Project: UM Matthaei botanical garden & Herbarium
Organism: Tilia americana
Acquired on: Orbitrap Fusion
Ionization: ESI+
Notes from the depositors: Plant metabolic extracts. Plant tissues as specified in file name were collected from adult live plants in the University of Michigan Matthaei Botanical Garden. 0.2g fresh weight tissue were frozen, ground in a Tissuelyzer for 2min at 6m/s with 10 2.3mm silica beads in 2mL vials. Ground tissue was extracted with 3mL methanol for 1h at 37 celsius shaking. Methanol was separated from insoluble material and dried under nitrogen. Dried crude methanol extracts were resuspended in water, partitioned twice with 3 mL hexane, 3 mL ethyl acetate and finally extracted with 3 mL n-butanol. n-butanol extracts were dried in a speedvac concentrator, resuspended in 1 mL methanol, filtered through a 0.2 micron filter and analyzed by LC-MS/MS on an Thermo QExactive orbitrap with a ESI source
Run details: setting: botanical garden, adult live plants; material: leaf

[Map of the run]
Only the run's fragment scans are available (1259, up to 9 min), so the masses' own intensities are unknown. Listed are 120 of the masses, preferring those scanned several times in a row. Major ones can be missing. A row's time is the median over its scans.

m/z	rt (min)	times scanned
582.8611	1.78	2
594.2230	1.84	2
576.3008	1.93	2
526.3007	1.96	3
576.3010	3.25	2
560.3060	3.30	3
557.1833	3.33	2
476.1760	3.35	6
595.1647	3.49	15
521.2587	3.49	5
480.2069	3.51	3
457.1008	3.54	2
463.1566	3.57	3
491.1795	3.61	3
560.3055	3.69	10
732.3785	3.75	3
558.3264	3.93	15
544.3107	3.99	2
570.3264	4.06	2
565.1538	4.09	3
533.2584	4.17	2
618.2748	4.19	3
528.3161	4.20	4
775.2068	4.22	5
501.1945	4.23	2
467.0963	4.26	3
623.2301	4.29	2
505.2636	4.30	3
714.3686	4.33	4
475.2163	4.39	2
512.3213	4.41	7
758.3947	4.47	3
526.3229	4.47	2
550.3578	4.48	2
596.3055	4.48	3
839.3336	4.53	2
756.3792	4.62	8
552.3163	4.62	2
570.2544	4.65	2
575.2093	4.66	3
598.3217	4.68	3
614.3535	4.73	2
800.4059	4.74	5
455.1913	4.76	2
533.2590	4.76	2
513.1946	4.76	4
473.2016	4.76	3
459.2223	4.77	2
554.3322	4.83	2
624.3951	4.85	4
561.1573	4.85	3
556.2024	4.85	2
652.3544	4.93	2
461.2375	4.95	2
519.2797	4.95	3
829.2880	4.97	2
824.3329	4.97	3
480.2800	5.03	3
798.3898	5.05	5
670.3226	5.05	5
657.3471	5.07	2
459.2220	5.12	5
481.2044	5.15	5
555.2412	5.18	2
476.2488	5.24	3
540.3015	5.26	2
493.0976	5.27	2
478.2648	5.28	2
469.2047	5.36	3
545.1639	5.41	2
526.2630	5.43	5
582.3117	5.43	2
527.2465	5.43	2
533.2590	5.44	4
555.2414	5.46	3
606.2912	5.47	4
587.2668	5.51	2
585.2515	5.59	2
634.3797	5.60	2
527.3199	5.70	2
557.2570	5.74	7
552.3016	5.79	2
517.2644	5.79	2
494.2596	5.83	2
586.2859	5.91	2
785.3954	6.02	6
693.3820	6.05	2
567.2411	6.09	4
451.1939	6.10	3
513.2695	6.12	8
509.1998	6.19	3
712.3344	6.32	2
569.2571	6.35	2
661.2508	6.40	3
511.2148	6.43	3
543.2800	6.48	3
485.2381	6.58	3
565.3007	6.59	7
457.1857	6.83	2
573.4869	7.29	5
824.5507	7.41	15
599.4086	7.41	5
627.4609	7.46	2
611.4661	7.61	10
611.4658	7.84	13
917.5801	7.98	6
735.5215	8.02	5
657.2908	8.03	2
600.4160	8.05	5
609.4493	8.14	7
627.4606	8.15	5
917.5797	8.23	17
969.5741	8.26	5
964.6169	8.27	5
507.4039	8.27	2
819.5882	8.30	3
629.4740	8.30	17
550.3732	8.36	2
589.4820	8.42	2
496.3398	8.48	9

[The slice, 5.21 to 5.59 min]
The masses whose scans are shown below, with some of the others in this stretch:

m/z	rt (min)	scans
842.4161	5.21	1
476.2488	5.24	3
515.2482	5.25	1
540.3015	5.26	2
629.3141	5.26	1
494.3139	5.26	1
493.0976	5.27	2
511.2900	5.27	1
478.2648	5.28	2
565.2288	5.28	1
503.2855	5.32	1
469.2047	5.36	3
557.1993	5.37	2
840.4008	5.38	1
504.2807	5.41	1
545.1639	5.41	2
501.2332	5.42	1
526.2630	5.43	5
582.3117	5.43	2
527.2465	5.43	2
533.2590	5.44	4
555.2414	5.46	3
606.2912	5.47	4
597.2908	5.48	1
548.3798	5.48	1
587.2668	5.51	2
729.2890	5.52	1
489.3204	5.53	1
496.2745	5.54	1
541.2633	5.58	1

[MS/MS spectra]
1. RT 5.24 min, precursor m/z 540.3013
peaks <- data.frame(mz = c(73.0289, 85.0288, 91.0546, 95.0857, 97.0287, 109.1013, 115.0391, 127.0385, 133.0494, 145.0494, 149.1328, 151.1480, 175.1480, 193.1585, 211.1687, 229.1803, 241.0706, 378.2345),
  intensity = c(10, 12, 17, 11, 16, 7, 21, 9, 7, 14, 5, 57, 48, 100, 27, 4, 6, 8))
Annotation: Likely formula C24H42O12 ([M+NH4]+, ion C24H46NO12+). (p = 0.97).
Peak formulas, by exact mass: 73.0289 C3H5O2+; 85.0288 C4H5O2+; 91.0546 C7H7+; 95.0857 C7H11+; 97.0287 C5H5O2+; 109.1013 C8H13+; 115.0391 C5H7O3+; 127.0385 C6H7O3+; 133.0494 C5H9O4+; 145.0494 C6H9O4+; 149.1328 C11H17+; 151.1480 C11H19+; 175.1480 C13H19+; 193.1585 C13H21O+; 211.1687 C13H23O2+; 229.1803 C13H25O3+; 241.0706 C11H13O6+

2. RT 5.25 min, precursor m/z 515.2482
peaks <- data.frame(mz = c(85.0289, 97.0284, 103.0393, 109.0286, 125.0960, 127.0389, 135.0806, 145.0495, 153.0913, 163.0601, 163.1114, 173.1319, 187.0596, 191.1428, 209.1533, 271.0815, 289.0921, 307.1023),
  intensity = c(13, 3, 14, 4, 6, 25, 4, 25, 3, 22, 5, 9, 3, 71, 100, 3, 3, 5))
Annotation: Likely formula C25H38O11 ([M+H]+, ion C25H39O11+). (p = 0.84). Class: Saccharolipids.
Peak formulas, by exact mass: 85.0289 C4H5O2+; 103.0393 C4H7O3+; 125.0960 C8H13O+; 127.0389 C6H7O3+; 145.0495 C6H9O4+; 163.0601 C6H11O5+; 163.1114 C11H15O+; 173.1319 C13H17+; 191.1428 C13H19O+; 209.1533 C13H21O2+; 307.1023 C12H19O9+
Ranked candidates for C25H38O11 [M+H]+: CC1=CC(=O)CC(C)(C)C1C=CC(C)OC1OC(CO)C(O)C(OC(=O)CC(C)(O)CC(=O)O)C1O (in silico) 6%; CC1=CC(=O)CC(C)(C)C1C=CC(C)OC1OC(COC(=O)CC(C)(O)CC(=O)O)C(O)C(O)C1O (in silico) 5%; other 89%

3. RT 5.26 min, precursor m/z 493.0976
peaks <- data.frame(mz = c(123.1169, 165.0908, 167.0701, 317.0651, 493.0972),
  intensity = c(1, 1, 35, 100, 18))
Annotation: Tentative composition C22H21O13+. (p = 0.83). Class: Flavonoids.
Peak formulas, by exact mass: 167.0701 C9H11O3+; 317.0651 C16H13O7+; 493.0972 C22H21O13+ (precursor)
Ranked candidates: COc1cc(-c2oc3cc(O)cc(O)c3c(=O)c2OC2OC(C(=O)O)C(O)C(O)C2O)ccc1O as [M+H]+ 13%; COc1c(OC2OC(C(=O)O)C(O)C(O)C2O)cc2oc(-c3ccc(O)c(O)c3)cc(=O)c2c1O as [M+H]+ 4%; COc1cc(-c2[o+]c3cc(O)cc(O)c3cc2OC2OC(C(=O)O)C(O)C(O)C2O)cc(O)c1O as [M]+ 4%; other 79%

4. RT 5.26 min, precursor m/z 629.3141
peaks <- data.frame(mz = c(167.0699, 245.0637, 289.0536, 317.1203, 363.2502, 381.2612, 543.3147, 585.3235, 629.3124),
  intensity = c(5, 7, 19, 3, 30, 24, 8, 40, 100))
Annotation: Likely formula C29H50O13 ([M+Na]+, ion C29H50NaO13+). (p = 0.72).
Peak formulas, by exact mass: 167.0699 C9H11O3+; 245.0637 C8H14NaO7+; 289.0536 C9H14NaO9+; 317.1203 C12H22NaO8+; 363.2502 C20H36NaO4+; 381.2612 C20H38NaO5+; 543.3147 C26H48NaO10+ (C3H2O3 lost); 585.3235 C28H50NaO11+ (CO2 lost); 629.3124 C29H50NaO13+ (precursor)

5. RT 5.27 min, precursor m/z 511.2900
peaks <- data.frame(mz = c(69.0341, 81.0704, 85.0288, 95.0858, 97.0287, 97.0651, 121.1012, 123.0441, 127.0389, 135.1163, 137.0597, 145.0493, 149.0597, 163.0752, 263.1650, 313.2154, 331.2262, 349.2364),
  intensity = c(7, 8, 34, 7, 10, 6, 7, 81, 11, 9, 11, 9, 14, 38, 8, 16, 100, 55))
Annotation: The ion is C27H43O9+. (p = 0.93).
Peak formulas, by exact mass: 69.0341 C4H5O+; 81.0704 C6H9+; 85.0288 C4H5O2+; 95.0858 C7H11+; 97.0287 C5H5O2+; 97.0651 C6H9O+; 121.1012 C9H13+; 123.0441 C7H7O2+; 127.0389 C6H7O3+; 135.1163 C10H15+; 137.0597 C8H9O2+; 145.0493 C6H9O4+; 149.0597 C9H9O2+; 163.0752 C10H11O2+; 263.1650 C16H23O3+; 313.2154 C21H29O2+; 331.2262 C21H31O3+; 349.2364 C21H33O4+

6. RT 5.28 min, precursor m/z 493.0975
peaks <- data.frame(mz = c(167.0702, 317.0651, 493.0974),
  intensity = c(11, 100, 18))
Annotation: Tentative composition C22H21O13+. (p = 0.83). Class: Flavonoids.
Peak formulas, by exact mass: 167.0702 C9H11O3+; 317.0651 C16H13O7+; 493.0974 C22H21O13+ (precursor)
Ranked candidates: COc1cc(-c2oc3cc(O)cc(O)c3c(=O)c2OC2OC(C(=O)O)C(O)C(O)C2O)ccc1O as [M+H]+ 13%; COc1c(OC2OC(C(=O)O)C(O)C(O)C2O)cc2oc(-c3ccc(O)c(O)c3)cc(=O)c2c1O as [M+H]+ 4%; COc1cc(-c2[o+]c3cc(O)cc(O)c3cc2OC2OC(C(=O)O)C(O)C(O)C2O)cc(O)c1O as [M]+ 4%; other 79%

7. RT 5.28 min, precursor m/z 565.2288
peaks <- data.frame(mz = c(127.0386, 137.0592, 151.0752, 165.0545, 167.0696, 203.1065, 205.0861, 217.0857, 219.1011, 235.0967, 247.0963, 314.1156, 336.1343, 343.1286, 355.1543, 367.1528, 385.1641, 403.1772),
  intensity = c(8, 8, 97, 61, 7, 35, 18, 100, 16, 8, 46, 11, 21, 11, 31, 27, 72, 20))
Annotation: Tentative composition C26H38NaO12+. A better scan would help confirm this. (p = 0.74).
Peak formulas, by exact mass: 127.0386 C6H7O3+; 137.0592 C8H9O2+; 151.0752 C9H11O2+; 165.0545 C9H9O3+; 167.0696 C9H11O3+; 203.1065 C13H15O2+; 205.0861 C12H13O3+; 217.0857 C13H13O3+; 219.1011 C13H15O3+; 235.0967 C13H15O4+; 247.0963 C14H15O4+; 367.1528 C20H24NaO5+; 385.1641 C20H26NaO6+; 403.1772 C22H27O7+

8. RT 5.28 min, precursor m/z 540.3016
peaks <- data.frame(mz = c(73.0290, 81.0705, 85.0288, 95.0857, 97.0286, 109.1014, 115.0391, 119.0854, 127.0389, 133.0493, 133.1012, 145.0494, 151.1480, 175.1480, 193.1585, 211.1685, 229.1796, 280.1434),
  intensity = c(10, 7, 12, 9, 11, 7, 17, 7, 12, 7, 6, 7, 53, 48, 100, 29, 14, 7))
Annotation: Likely formula C24H42O12 ([M+NH4]+, ion C24H46NO12+). (p = 0.97).
Peak formulas, by exact mass: 73.0290 C3H5O2+; 81.0705 C6H9+; 85.0288 C4H5O2+; 95.0857 C7H11+; 97.0286 C5H5O2+; 109.1014 C8H13+; 115.0391 C5H7O3+; 119.0854 C9H11+; 127.0389 C6H7O3+; 133.0493 C5H9O4+; 133.1012 C10H13+; 145.0494 C6H9O4+; 151.1480 C11H19+; 175.1480 C13H19+; 193.1585 C13H21O+; 211.1685 C13H23O2+; 229.1796 C13H25O3+

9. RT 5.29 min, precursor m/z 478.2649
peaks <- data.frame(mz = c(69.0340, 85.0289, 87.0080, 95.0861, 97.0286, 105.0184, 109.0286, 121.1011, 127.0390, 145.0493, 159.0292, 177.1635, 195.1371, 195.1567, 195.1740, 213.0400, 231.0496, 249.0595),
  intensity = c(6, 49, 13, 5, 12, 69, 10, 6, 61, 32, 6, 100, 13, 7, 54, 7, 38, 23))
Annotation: Likely formula C22H36O10 ([M+NH4]+, ion C22H40NO10+). (p = 0.95).
Peak formulas, by exact mass: 69.0340 C4H5O+; 85.0289 C4H5O2+; 87.0080 C3H3O3+; 95.0861 C7H11+; 97.0286 C5H5O2+; 105.0184 C3H5O4+; 109.0286 C6H5O2+; 121.1011 C9H13+; 127.0390 C6H7O3+; 145.0493 C6H9O4+; 159.0292 C6H7O5+; 177.1635 C13H21+; 195.1371 C12H19O2+; 195.1740 C13H23O+; 213.0400 C9H9O6+; 231.0496 C9H11O7+; 249.0595 C9H13O8+

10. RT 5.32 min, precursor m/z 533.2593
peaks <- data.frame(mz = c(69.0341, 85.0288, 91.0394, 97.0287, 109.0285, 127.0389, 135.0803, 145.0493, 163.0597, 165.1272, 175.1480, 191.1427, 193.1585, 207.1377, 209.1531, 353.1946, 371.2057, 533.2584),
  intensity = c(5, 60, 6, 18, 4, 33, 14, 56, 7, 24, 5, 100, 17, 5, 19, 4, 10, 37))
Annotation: The ion is C25H41O12+. (p = 0.98).
Peak formulas, by exact mass: 69.0341 C4H5O+; 85.0288 C4H5O2+; 91.0394 C3H7O3+; 97.0287 C5H5O2+; 109.0285 C6H5O2+; 127.0389 C6H7O3+; 135.0803 C9H11O+; 145.0493 C6H9O4+; 163.0597 C6H11O5+; 165.1272 C11H17O+; 175.1480 C13H19+; 191.1427 C13H19O+; 193.1585 C13H21O+; 207.1377 C13H19O2+; 209.1531 C13H21O2+; 371.2057 C19H31O7+; 533.2584 C25H41O12+ (precursor)

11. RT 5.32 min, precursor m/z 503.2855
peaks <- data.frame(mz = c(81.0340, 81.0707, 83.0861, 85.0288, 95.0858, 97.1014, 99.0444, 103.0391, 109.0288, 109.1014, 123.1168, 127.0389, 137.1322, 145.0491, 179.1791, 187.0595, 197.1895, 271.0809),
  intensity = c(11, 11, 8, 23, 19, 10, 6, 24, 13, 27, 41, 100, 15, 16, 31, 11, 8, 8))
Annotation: The ion is C25H43O10+. (p = 0.97).
Peak formulas, by exact mass: 81.0340 C5H5O+; 81.0707 C6H9+; 83.0861 C6H11+; 85.0288 C4H5O2+; 95.0858 C7H11+; 97.1014 C7H13+; 99.0444 C5H7O2+; 103.0391 C4H7O3+; 109.0288 C6H5O2+; 109.1014 C8H13+; 123.1168 C9H15+; 127.0389 C6H7O3+; 137.1322 C10H17+; 145.0491 C6H9O4+; 179.1791 C13H23+; 187.0595 C8H11O5+; 197.1895 C13H25O+; 271.0809 C12H15O7+

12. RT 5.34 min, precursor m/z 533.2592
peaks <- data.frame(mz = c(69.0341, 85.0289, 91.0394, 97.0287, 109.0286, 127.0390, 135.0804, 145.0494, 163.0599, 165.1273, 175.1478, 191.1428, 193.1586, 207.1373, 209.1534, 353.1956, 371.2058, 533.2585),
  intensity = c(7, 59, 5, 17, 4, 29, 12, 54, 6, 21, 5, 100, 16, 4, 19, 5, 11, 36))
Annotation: The ion is C25H41O12+. (p = 0.98).
Peak formulas, by exact mass: 69.0341 C4H5O+; 85.0289 C4H5O2+; 91.0394 C3H7O3+; 97.0287 C5H5O2+; 127.0390 C6H7O3+; 135.0804 C9H11O+; 145.0494 C6H9O4+; 163.0599 C6H11O5+; 165.1273 C11H17O+; 175.1478 C13H19+; 191.1428 C13H19O+; 193.1586 C13H21O+; 207.1373 C13H19O2+; 209.1534 C13H21O2+; 353.1956 C19H29O6+; 371.2058 C19H31O7+; 533.2585 C25H41O12+ (precursor)

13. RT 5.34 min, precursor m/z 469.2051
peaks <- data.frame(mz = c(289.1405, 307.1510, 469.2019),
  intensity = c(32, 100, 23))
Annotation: [M+Na]+ of C21H34O10; a weak lead is CC(=CCC(COC1OC(CO)C(O)C(O)C1O)C(C)C(=O)O)CC1CC(C)C(=O)O1 or something close to it. (p = 0.60).
Peak formulas, by exact mass: 289.1405 C15H22NaO4+; 307.1510 C15H24NaO5+; 469.2019 C21H34NaO10+ (precursor)
Ranked candidates for C21H34O10 [M+Na]+: CC(=CCC(COC1OC(CO)C(O)C(O)C1O)C(C)C(=O)O)CC1CC(C)C(=O)O1 23%; other 77%

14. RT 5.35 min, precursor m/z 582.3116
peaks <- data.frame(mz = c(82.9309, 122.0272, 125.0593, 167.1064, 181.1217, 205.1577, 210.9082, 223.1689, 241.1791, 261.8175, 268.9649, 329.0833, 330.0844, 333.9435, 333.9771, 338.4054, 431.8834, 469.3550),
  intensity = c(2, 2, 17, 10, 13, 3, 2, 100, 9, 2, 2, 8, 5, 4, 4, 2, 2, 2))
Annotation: Tentative composition C26H48NO13+. (p = 0.85).
Peak formulas, by exact mass: 125.0593 C7H9O2+; 167.1064 C10H15O2+; 181.1217 C11H17O2+; 223.1689 C14H23O2+; 241.1791 C14H25O3+

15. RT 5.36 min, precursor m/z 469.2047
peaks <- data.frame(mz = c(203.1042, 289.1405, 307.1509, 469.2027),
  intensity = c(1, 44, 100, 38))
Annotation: The ion is C21H34NaO10+. (p = 0.92).
Peak formulas, by exact mass: 289.1405 C15H22NaO4+; 307.1509 C15H24NaO5+; 469.2027 C21H34NaO10+ (precursor)
Ranked candidates for C21H34O10 [M+Na]+: CC(=CCC(COC1OC(CO)C(O)C(O)C1O)C(C)C(=O)O)CC1CC(C)C(=O)O1 28%; other 72%

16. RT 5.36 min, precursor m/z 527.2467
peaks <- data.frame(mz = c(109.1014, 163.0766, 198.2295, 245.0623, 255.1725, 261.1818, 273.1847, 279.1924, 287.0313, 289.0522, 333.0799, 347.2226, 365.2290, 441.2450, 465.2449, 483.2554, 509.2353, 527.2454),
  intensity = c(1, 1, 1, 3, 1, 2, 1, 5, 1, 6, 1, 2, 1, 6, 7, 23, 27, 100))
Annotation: Likely formula C24H40O11 ([M+Na]+, ion C24H40NaO11+). (p = 0.73).
Peak formulas, by exact mass: 245.0623 C8H14NaO7+; 261.1818 C15H26NaO2+; 279.1924 C15H28NaO3+; 289.0522 C9H14NaO9+; 333.0799 C11H18NaO10+; 347.2226 C21H31O4+; 365.2290 C19H34NaO5+; 441.2450 C21H38NaO8+ (C3H2O3 lost); 465.2449 C23H38NaO8+ (CH2O3 lost); 483.2554 C23H40NaO9+ (CO2 lost); 509.2353 C24H38NaO10+ (H2O lost); 527.2454 C24H40NaO11+ (precursor)

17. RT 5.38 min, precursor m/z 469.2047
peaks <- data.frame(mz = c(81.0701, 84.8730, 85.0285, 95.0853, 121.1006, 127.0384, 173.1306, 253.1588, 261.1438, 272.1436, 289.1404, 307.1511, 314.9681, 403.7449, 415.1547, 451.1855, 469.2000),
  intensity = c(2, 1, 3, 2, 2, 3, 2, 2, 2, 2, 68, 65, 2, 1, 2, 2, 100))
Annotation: Neutral losses: C6H10O5 to 307.1511, C6H12O6 to 289.1404. Candidate ion formulas, none certain: C21H34NaO10+, score 0.58. If right, neutral C21H34O10, [M+Na]+. If C21H34NaO10+: assigned ions: 307.1511 C15H24NaO5+, 289.1404 C15H22NaO4+, 127.0384 C6H7O3+, 85.0285 C4H5O2+. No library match.

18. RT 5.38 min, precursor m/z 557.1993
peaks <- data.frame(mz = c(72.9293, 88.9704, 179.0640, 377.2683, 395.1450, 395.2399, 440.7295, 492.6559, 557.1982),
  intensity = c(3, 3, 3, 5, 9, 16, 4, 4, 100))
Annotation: Tentative composition C27H34NaO11+. A better scan would help confirm this.

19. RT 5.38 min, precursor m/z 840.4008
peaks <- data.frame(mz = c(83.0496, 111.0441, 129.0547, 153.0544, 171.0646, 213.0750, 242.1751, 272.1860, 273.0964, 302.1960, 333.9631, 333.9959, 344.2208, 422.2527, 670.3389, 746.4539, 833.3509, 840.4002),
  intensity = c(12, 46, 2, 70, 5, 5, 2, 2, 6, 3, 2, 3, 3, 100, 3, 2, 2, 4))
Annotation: Tentative composition C39H63NNaO17+. This ion alone may not settle the call. (p = 0.71).
Peak formulas, by exact mass: 83.0496 C5H7O+; 111.0441 C6H7O2+; 153.0544 C8H9O3+; 171.0646 C8H11O4+; 213.0750 C10H13O5+; 273.0964 C12H17O7+; 840.4002 C39H63NNaO17+ (precursor)

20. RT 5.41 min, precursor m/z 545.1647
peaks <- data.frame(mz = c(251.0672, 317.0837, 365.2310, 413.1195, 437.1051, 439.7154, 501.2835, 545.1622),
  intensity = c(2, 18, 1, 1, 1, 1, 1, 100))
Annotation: Likely formula C25H30O12 ([M+Na]+, ion C25H30NaO12+). (p = 0.99). Class: Benzene and substituted derivatives.
Peak formulas, by exact mass: 251.0672 C14H12NaO3+; 317.0837 C11H18NaO9+; 413.1195 C20H22NaO8+; 545.1622 C25H30NaO12+ (precursor)

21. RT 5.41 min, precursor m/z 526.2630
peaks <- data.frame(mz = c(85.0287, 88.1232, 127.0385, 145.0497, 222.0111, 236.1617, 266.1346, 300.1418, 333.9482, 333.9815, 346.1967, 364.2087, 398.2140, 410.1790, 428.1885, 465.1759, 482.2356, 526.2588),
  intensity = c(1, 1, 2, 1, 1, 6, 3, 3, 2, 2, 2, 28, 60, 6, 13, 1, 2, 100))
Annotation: Neutral losses: C6H10O5 to 364.2087. Candidate ion formulas, none certain: C24H41NNaO10+, score 0.13. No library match.

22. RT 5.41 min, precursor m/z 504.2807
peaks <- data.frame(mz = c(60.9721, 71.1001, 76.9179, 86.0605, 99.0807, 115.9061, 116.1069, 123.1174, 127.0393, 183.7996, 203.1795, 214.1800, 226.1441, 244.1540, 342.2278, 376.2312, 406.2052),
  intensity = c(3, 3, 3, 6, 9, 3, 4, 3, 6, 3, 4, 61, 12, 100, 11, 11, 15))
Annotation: Tentative composition C24H42NO10+. (p = 0.75).
Peak formulas, by exact mass: 86.0605 C4H8NO+; 99.0807 C6H11O+; 127.0393 C6H7O3+; 203.1795 C15H23+; 214.1800 C12H24NO2+; 226.1441 C12H20NO3+; 244.1540 C12H22NO4+; 342.2278 C18H32NO5+; 376.2312 C18H34NO7+; 406.2052 C18H32NO9+ (C6H10O lost)

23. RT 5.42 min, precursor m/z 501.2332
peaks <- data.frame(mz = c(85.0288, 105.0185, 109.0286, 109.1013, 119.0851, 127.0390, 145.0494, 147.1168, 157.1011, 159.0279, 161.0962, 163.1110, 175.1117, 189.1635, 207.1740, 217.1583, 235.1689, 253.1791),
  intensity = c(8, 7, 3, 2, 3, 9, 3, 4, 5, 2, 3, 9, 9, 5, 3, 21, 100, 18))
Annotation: The ion is C24H37O11+. (p = 0.98). Class: Prenol lipids.
Peak formulas, by exact mass: 85.0288 C4H5O2+; 105.0185 C3H5O4+; 127.0390 C6H7O3+; 157.1011 C12H13+; 163.1110 C11H15O+; 175.1117 C12H15O+; 189.1635 C14H21+; 217.1583 C15H21O+; 235.1689 C15H23O2+; 253.1791 C15H25O3+

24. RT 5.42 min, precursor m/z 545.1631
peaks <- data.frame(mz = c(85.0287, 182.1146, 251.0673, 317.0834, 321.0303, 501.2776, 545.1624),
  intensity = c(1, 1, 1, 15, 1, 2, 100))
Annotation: Tentative composition C25H30NaO12+. (p = 0.80).
Peak formulas, by exact mass: 85.0287 C4H5O2+; 251.0673 C14H12NaO3+; 317.0834 C11H18NaO9+; 545.1624 C25H30NaO12+ (precursor)
Ranked candidates for C25H30O12 [M+Na]+: Lysidiside l, Oc1ccc(C=Cc2cc(O)cc(OC3OC(COC4OCC(O)C(O)C4O)C(O)C(O)C3O)c2)cc1 14%; Lysidiside m, OCC1OC(OC2C(Oc3cc(O)cc(C=Cc4ccc(O)cc4)c3)OCC(O)C2O)C(O)C(O)C1O 4%; O=C(OCc1ccccc1)c1ccccc1OC1OC(CO)C(O)C(O)C1OC1OCC(O)(CO)C1O 3%; other 79%

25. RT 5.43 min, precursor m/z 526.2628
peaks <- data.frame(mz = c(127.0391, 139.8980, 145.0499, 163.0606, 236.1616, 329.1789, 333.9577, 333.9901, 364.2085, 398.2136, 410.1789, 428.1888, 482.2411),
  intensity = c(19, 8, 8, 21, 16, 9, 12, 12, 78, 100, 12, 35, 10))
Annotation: Tentative composition C26H40NO10+. A better scan would help confirm this. (p = 0.51).
Peak formulas, by exact mass: 127.0391 C6H7O3+; 145.0499 C6H9O4+; 163.0606 C6H11O5+; 410.1789 C20H28NO8+

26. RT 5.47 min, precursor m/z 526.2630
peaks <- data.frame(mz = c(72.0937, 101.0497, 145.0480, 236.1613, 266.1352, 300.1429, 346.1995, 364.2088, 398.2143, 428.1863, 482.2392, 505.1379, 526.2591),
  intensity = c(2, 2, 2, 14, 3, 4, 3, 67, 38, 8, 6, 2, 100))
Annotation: Neutral losses: C6H10O5 to 364.2088. Candidate ion formulas, none certain: C24H41NNaO10+, score 0.24. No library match.

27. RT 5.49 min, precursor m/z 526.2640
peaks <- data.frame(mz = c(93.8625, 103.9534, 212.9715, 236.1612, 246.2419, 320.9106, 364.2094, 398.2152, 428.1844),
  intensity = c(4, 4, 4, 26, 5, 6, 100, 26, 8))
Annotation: Likely formula C26H36O10 ([M+NH4]+, ion C26H40NO10+). A better scan would help confirm this. (p = 0.89).
Peak formulas, by exact mass: 246.2419 C14H32NO2+

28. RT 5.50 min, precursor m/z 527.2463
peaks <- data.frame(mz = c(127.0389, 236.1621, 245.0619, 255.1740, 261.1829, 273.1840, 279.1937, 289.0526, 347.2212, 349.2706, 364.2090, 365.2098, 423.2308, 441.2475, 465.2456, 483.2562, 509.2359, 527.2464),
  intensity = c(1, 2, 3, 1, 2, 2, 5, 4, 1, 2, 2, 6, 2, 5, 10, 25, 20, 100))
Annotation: Likely formula C24H40O11 ([M+Na]+, ion C24H40NaO11+). (p = 0.72).
Peak formulas, by exact mass: 127.0389 C6H7O3+; 245.0619 C8H14NaO7+; 255.1740 C18H23O+; 261.1829 C15H26NaO2+; 279.1937 C15H28NaO3+; 289.0526 C9H14NaO9+; 347.2212 C21H31O4+; 349.2706 C20H38NaO3+; 465.2456 C23H38NaO8+ (CH2O3 lost); 483.2562 C23H40NaO9+ (CO2 lost); 509.2359 C24H38NaO10+ (H2O lost); 527.2464 C24H40NaO11+ (precursor)

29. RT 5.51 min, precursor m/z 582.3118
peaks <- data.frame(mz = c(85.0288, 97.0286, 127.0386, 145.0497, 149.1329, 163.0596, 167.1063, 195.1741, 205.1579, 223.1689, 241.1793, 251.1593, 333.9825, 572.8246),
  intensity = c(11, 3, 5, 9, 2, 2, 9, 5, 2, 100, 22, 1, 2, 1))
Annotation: Likely formula C26H44O13 ([M+NH4]+, ion C26H48NO13+). (p = 0.95).
Peak formulas, by exact mass: 85.0288 C4H5O2+; 127.0386 C6H7O3+; 145.0497 C6H9O4+; 167.1063 C10H15O2+; 195.1741 C13H23O+; 223.1689 C14H23O2+; 241.1793 C14H25O3+

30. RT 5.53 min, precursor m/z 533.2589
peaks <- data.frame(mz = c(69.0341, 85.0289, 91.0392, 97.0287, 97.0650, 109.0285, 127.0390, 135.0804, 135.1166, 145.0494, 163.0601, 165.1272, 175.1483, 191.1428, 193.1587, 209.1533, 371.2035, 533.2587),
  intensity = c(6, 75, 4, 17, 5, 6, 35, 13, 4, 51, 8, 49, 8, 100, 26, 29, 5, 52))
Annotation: The ion is C25H41O12+. (p = 0.98).
Peak formulas, by exact mass: 69.0341 C4H5O+; 85.0289 C4H5O2+; 91.0392 C3H7O3+; 97.0287 C5H5O2+; 97.0650 C6H9O+; 109.0285 C6H5O2+; 127.0390 C6H7O3+; 135.0804 C9H11O+; 135.1166 C10H15+; 145.0494 C6H9O4+; 163.0601 C6H11O5+; 165.1272 C11H17O+; 175.1483 C13H19+; 191.1428 C13H19O+; 193.1587 C13H21O+; 209.1533 C13H21O2+; 533.2587 C25H41O12+ (precursor)

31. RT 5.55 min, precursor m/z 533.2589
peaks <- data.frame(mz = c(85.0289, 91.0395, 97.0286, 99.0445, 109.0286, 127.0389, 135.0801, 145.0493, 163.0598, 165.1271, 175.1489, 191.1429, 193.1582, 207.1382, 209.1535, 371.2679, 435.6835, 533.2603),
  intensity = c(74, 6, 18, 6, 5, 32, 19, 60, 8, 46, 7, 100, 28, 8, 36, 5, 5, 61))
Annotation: The ion is C25H41O12+. (p = 0.98).
Peak formulas, by exact mass: 85.0289 C4H5O2+; 91.0395 C3H7O3+; 97.0286 C5H5O2+; 99.0445 C5H7O2+; 109.0286 C6H5O2+; 127.0389 C6H7O3+; 135.0801 C9H11O+; 145.0493 C6H9O4+; 163.0598 C6H11O5+; 165.1271 C11H17O+; 175.1489 C13H19+; 191.1429 C13H19O+; 193.1582 C13H21O+; 207.1382 C13H19O2+; 209.1535 C13H21O2+; 533.2603 C25H41O12+ (precursor)

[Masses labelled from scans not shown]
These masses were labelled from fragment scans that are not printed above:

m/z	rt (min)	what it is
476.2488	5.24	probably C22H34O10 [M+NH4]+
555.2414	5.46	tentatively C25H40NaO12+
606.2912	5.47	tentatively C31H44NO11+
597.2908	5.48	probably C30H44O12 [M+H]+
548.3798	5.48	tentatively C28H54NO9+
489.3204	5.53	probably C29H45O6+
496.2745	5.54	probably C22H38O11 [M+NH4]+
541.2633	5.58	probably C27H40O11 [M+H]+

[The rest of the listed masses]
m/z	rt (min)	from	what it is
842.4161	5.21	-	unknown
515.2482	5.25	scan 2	probably C25H38O11 [M+H]+
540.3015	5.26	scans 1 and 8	probably C24H42O12 [M+NH4]+
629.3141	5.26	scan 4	probably C29H50O13 [M+Na]+
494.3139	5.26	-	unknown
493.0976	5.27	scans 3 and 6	tentatively C22H21O13+
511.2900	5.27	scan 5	C27H43O9+
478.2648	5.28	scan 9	probably C22H36O10 [M+NH4]+
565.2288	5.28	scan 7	tentatively C26H38NaO12+
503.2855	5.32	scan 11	C25H43O10+
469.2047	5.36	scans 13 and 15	tentatively CC(=CCC(COC1OC(CO)C(O)C(O)C1O)C(C)C(=O)O)CC1CC(C)C(=O)O1 or an isomer, C21H34O10 [M+Na]+
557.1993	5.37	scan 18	tentatively C27H34NaO11+
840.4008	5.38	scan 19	tentatively C39H63NNaO17+
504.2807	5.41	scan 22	tentatively C24H42NO10+
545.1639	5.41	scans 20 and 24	probably C25H30O12 [M+Na]+
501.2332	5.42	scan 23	C24H37O11+
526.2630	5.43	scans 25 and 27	probably C26H36O10 [M+NH4]+
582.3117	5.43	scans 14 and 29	probably C26H44O13 [M+NH4]+
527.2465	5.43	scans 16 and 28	probably C24H40O11 [M+Na]+
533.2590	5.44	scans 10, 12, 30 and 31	C25H41O12+
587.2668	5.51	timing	probably [M+Na]+ of the molecule that gives 582.3117 (C26H44O13)
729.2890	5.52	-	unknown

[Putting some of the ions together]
- At 5.43 min, 2 masses probably come from one molecule, C26H44O13: 582.3117 [M+NH4]+ and 587.2668 [M+Na]+.